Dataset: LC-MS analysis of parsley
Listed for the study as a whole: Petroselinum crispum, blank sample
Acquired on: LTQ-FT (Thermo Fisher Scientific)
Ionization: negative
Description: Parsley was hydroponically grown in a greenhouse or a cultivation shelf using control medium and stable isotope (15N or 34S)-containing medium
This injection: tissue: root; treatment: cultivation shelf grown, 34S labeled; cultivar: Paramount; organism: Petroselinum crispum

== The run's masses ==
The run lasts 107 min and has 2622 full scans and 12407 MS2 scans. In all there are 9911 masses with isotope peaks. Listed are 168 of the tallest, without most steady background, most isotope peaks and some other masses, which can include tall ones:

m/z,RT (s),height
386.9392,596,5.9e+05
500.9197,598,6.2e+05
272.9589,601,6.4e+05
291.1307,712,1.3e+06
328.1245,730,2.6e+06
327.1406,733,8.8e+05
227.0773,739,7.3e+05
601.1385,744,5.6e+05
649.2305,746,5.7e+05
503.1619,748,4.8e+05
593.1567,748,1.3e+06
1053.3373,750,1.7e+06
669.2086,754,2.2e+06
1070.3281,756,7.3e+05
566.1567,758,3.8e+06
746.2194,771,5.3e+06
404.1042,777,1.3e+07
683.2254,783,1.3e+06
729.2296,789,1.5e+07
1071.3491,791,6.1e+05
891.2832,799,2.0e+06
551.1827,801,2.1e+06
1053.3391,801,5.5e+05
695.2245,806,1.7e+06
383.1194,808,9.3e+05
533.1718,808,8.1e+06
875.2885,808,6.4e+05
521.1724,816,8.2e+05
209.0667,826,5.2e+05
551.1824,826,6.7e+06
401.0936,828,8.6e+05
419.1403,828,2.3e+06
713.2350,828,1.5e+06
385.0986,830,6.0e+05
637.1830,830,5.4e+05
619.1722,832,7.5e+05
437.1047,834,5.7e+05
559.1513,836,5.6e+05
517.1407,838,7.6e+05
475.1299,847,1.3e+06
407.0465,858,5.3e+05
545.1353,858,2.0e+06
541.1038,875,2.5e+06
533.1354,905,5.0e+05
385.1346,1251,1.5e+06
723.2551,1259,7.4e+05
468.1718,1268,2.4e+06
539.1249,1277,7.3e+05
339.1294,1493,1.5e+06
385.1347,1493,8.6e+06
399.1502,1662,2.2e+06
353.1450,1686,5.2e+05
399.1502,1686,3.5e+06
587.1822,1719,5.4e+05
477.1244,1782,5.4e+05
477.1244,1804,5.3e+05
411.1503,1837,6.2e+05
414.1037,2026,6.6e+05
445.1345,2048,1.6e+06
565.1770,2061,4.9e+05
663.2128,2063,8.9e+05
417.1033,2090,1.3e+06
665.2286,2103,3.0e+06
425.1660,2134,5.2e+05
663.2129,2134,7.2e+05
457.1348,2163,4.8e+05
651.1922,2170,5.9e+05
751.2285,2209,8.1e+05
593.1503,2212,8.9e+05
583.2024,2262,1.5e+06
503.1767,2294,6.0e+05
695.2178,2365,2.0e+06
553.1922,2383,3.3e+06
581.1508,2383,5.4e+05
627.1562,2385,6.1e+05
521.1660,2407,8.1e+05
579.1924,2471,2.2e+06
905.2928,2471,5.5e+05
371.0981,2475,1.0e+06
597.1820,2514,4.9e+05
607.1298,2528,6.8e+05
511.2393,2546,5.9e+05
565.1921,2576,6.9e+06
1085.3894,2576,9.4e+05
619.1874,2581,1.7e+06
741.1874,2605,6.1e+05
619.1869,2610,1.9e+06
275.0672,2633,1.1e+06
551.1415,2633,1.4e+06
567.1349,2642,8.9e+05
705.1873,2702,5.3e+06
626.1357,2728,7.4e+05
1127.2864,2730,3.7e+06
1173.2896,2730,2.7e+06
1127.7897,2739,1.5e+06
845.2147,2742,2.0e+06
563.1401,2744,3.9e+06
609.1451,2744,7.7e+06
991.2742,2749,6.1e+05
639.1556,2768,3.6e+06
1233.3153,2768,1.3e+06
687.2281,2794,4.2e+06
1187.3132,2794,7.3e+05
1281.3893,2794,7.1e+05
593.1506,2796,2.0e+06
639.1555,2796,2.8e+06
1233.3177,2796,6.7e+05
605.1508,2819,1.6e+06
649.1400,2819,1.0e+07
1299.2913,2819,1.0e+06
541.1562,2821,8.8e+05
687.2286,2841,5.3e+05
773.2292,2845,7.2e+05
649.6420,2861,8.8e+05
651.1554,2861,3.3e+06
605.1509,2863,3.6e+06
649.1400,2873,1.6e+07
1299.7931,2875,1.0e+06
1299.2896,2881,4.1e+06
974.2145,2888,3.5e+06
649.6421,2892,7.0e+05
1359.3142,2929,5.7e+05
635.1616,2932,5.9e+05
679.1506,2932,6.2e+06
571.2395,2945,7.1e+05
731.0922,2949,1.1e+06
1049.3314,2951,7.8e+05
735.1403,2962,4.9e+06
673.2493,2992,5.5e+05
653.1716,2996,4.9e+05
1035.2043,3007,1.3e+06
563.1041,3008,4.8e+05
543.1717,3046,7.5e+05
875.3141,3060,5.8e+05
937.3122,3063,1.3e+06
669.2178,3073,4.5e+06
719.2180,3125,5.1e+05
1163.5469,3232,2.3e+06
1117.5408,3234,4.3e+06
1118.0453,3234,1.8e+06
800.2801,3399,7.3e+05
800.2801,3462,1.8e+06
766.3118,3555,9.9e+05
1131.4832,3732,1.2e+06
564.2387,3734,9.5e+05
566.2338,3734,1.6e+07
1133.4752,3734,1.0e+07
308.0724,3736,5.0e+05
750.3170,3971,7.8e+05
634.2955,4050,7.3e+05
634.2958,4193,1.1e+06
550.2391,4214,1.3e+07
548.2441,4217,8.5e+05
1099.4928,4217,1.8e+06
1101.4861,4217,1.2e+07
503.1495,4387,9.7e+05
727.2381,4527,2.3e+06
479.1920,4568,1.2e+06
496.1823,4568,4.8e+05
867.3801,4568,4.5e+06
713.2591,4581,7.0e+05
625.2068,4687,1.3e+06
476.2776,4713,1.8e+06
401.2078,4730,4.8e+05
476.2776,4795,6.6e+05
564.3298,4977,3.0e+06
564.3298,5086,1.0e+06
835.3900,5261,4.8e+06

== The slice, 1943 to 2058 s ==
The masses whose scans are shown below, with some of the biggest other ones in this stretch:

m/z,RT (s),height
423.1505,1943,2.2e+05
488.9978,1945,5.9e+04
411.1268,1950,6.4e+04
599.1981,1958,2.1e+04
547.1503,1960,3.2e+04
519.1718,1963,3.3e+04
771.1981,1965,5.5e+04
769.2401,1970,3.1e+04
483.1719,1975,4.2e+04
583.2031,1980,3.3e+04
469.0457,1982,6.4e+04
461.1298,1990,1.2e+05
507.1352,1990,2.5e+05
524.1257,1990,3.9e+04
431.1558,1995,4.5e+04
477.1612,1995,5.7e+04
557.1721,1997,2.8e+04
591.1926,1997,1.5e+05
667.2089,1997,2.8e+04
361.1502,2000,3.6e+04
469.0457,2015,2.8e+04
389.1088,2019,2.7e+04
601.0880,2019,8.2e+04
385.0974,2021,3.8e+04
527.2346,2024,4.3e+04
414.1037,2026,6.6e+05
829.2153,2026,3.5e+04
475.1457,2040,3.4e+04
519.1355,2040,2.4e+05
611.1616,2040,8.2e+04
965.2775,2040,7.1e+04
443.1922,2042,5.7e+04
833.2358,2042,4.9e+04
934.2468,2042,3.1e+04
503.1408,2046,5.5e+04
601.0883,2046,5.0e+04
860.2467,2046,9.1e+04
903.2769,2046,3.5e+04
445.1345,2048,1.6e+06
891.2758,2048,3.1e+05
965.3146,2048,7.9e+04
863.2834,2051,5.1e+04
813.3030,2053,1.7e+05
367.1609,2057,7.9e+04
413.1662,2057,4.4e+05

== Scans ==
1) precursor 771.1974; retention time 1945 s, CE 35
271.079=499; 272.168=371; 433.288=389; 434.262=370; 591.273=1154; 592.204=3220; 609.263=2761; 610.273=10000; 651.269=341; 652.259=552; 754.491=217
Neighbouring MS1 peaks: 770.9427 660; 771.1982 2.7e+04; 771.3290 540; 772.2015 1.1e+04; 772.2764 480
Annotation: Tentative composition C33H39O21-. A better scan would help confirm this. Much of the strong signal is not assigned to this ion.

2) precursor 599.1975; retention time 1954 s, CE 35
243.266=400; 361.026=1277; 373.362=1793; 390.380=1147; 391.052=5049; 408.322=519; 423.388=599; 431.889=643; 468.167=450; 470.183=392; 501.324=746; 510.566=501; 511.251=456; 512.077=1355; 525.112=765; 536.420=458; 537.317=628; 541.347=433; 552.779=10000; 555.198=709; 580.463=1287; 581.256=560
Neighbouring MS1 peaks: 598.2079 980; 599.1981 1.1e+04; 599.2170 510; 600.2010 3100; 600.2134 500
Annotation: Tentative composition C27H35O15-. Much of the strong signal is not assigned to this ion.

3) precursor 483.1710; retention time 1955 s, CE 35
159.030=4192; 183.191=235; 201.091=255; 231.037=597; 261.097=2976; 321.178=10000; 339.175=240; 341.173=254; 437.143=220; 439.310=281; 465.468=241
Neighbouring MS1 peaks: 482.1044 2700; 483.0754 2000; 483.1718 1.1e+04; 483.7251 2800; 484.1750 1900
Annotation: Tentative composition C19H31O14-. A better scan would help confirm this.

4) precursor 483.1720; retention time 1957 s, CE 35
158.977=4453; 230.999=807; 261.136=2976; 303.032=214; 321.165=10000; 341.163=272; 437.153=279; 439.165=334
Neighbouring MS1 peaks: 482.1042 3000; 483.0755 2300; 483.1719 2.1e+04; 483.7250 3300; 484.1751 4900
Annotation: Tentative composition C19H31O14-. A better scan would help confirm this. Much of the strong signal is not assigned to this ion.

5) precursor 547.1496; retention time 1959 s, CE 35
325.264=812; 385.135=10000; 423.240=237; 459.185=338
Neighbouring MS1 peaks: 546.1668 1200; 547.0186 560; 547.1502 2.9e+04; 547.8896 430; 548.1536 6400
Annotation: Formula candidates: C23H33O11P2- 0.65. If right, neutral C23H34O11P2, [M-H]-. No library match.

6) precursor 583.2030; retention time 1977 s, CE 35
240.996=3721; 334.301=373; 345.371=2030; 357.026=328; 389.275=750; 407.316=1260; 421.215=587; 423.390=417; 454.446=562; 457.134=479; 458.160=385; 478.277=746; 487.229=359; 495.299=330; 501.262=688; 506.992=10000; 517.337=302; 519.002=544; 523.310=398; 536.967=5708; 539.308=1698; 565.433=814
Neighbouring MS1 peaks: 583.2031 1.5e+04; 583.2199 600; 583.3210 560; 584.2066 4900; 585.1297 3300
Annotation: Tentative composition C27H35O14-. A better scan would help confirm this. Much of the strong signal is not assigned to this ion.

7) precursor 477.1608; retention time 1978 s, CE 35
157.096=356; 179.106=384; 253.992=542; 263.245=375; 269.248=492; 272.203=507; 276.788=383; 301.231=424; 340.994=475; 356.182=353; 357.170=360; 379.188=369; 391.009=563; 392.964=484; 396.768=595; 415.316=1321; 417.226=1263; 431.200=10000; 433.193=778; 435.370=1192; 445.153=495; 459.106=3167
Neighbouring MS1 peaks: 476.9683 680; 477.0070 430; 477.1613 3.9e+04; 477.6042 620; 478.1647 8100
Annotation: Tentative composition C20H29O13-. Another ion of the same compound would help confirm this. Much of the strong signal is not assigned to this ion.

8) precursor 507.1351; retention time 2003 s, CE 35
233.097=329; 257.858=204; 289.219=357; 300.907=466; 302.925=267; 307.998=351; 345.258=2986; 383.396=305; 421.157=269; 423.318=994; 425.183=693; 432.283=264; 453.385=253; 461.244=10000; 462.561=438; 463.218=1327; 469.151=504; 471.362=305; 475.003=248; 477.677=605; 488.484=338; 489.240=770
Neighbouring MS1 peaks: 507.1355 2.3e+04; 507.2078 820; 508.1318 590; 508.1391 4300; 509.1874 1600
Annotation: Tentative composition C20H27O15-. Much of the strong signal is not assigned to this ion.

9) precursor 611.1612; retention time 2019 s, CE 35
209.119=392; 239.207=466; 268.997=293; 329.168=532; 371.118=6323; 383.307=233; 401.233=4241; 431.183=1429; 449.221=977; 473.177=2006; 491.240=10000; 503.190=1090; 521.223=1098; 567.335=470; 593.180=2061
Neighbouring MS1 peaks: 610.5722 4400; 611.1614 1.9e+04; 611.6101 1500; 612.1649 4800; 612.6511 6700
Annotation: Tentative composition C27H31O16-. A better scan would help confirm this. Much of the strong signal is not assigned to this ion.

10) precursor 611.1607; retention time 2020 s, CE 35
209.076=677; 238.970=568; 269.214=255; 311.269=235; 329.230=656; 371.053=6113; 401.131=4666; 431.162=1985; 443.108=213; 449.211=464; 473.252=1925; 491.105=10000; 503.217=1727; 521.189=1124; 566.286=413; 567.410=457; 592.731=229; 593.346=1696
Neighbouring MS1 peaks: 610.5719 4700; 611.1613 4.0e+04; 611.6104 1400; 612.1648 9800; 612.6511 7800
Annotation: Tentative composition C27H31O16-. A better scan would help confirm this.

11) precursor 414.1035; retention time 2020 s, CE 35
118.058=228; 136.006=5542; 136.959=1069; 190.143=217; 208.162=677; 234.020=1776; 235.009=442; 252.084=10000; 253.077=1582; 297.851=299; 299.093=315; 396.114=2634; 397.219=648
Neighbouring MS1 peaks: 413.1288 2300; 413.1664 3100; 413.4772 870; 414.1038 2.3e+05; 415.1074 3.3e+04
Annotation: Composition C17H20NO11-; not identified further. A better scan would help confirm this.

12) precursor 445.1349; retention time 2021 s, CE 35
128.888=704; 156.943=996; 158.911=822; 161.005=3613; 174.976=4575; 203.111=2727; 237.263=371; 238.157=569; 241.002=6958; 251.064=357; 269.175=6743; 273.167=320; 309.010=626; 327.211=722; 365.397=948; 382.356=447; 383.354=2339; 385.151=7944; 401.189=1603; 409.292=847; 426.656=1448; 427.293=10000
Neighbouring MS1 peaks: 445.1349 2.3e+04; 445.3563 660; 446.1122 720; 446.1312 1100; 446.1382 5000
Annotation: Tentative composition C19H25O12-. A better scan would help confirm this. Much of the strong signal is not assigned to this ion.

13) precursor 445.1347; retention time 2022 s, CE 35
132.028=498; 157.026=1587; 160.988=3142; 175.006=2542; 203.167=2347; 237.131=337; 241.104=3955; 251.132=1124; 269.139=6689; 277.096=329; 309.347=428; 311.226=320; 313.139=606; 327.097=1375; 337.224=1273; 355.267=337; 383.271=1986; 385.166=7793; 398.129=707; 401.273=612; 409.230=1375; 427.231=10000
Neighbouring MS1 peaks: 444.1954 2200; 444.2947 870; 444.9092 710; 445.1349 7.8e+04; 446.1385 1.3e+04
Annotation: Tentative composition C19H25O12-. A better scan would help confirm this. Much of the strong signal is not assigned to this ion.

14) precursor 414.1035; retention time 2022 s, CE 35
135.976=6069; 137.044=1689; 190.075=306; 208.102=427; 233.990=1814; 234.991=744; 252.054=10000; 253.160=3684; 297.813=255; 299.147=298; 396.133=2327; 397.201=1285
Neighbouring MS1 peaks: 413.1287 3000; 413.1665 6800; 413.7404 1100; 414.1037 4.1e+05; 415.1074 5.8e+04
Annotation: Composition C17H20NO11-; not identified further. A better scan would help confirm this. Much of the strong signal is not assigned to this ion.

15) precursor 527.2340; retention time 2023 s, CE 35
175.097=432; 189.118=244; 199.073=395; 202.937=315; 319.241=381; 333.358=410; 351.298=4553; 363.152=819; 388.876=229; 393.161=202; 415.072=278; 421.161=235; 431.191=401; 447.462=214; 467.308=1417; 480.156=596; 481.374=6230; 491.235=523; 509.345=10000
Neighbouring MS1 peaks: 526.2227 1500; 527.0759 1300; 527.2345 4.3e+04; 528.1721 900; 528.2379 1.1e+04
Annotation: Tentative composition C22H39O14-. A better scan would help confirm this. Much of the strong signal is not assigned to this ion.

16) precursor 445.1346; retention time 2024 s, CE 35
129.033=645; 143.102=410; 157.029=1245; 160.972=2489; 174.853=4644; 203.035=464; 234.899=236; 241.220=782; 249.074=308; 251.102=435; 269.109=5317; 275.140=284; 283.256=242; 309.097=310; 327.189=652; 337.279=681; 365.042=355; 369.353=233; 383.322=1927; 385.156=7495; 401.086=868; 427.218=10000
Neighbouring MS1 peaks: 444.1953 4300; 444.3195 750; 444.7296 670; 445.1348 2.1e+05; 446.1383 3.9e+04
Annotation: Tentative composition C19H25O12-. Much of the strong signal is not assigned to this ion.

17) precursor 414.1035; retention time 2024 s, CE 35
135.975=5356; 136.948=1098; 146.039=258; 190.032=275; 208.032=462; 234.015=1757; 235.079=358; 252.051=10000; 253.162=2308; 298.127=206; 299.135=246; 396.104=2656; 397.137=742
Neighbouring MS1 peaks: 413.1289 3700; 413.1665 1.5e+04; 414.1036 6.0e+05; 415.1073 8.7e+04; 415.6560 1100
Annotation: Composition C17H20NO11-; not identified further. A better scan would help confirm this. Much of the strong signal is not assigned to this ion.

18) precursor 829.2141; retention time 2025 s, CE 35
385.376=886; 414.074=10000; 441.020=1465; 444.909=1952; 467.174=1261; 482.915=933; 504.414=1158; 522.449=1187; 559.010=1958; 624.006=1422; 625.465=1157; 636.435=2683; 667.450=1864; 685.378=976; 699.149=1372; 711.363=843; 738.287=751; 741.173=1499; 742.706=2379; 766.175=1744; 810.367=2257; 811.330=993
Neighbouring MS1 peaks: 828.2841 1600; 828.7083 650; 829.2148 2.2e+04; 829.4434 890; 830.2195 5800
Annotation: Tentative composition C34H41N2O22-. Another ion of the same compound would help confirm this.

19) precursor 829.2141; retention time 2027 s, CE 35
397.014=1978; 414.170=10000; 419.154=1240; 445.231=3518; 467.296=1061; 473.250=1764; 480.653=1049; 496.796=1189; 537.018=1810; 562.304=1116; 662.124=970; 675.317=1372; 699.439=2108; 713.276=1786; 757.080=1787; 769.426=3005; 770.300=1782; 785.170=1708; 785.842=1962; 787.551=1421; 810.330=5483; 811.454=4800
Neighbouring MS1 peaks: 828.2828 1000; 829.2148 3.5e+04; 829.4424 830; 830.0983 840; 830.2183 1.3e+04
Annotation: Tentative composition C34H41N2O22-. Another ion of the same compound would help confirm this. Much of the strong signal is not assigned to this ion.

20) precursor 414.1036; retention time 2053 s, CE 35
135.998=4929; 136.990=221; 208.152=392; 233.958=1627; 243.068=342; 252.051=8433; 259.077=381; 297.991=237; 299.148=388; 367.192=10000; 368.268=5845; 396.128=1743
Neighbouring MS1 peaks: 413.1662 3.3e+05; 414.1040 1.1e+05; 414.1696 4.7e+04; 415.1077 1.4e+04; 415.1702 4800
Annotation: Composition C17H20NO11-; not identified further. A better scan would help confirm this. Much of the strong signal is not assigned to this ion.

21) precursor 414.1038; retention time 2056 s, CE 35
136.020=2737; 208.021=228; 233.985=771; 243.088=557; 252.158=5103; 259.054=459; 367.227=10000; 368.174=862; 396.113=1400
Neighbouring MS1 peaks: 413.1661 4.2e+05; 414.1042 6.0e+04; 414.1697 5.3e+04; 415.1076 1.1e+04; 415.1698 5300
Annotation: Composition C17H20NO11-; not identified further. A better scan would help confirm this. Much of the strong signal is not assigned to this ion. The spectrum may be mixed.

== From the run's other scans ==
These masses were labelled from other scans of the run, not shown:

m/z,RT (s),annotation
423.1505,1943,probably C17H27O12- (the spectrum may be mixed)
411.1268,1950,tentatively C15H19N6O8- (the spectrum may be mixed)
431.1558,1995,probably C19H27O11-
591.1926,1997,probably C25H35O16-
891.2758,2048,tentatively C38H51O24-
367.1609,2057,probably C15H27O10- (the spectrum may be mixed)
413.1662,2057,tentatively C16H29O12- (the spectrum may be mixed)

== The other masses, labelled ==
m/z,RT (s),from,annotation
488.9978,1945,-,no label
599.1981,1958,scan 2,tentatively C27H35O15- (the spectrum may be mixed)
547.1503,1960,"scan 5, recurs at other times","no label (perhaps background, or a peak's tail)"
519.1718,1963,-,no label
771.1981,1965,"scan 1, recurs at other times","tentatively C33H39O21- (the spectrum may be mixed) (perhaps background, or a peak's tail)"
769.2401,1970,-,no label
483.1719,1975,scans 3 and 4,tentatively C19H31O14-
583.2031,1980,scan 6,tentatively C27H35O14- (the spectrum may be mixed)
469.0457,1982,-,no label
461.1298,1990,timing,probably [M-H]- of the molecule that gives 507.1352 (tentatively C19H26O13)
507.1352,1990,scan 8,"tentatively C20H27O15- (the spectrum may be mixed), which with 461.1298 and 524.1257 fits [M+HCOO]- of C19H26O13"
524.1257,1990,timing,probably [M+NO3]- of the molecule that gives 507.1352 (tentatively C19H26O13)
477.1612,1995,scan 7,tentatively C20H29O13- (the spectrum may be mixed)
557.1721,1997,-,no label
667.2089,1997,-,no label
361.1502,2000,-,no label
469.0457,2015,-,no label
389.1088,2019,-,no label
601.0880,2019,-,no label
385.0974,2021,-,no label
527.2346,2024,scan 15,tentatively C22H39O14- (the spectrum may be mixed)
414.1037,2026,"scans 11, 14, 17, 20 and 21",probably C17H20NO11-
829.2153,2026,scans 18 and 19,tentatively C34H41N2O22-
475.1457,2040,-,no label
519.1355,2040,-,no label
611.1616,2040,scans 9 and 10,tentatively C27H31O16- (the spectrum may be mixed)
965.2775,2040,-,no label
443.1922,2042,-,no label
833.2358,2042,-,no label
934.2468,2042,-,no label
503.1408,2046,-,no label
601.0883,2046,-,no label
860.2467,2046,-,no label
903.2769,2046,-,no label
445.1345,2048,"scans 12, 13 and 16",tentatively C19H25O12- (the spectrum may be mixed)
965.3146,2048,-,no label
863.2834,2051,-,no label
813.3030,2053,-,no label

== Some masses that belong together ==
- At 1990 s, 3 masses probably come from one molecule, C19H26O13: 507.1352 [M+HCOO]-, 461.1298 [M-H]- and 524.1257 [M+NO3]-.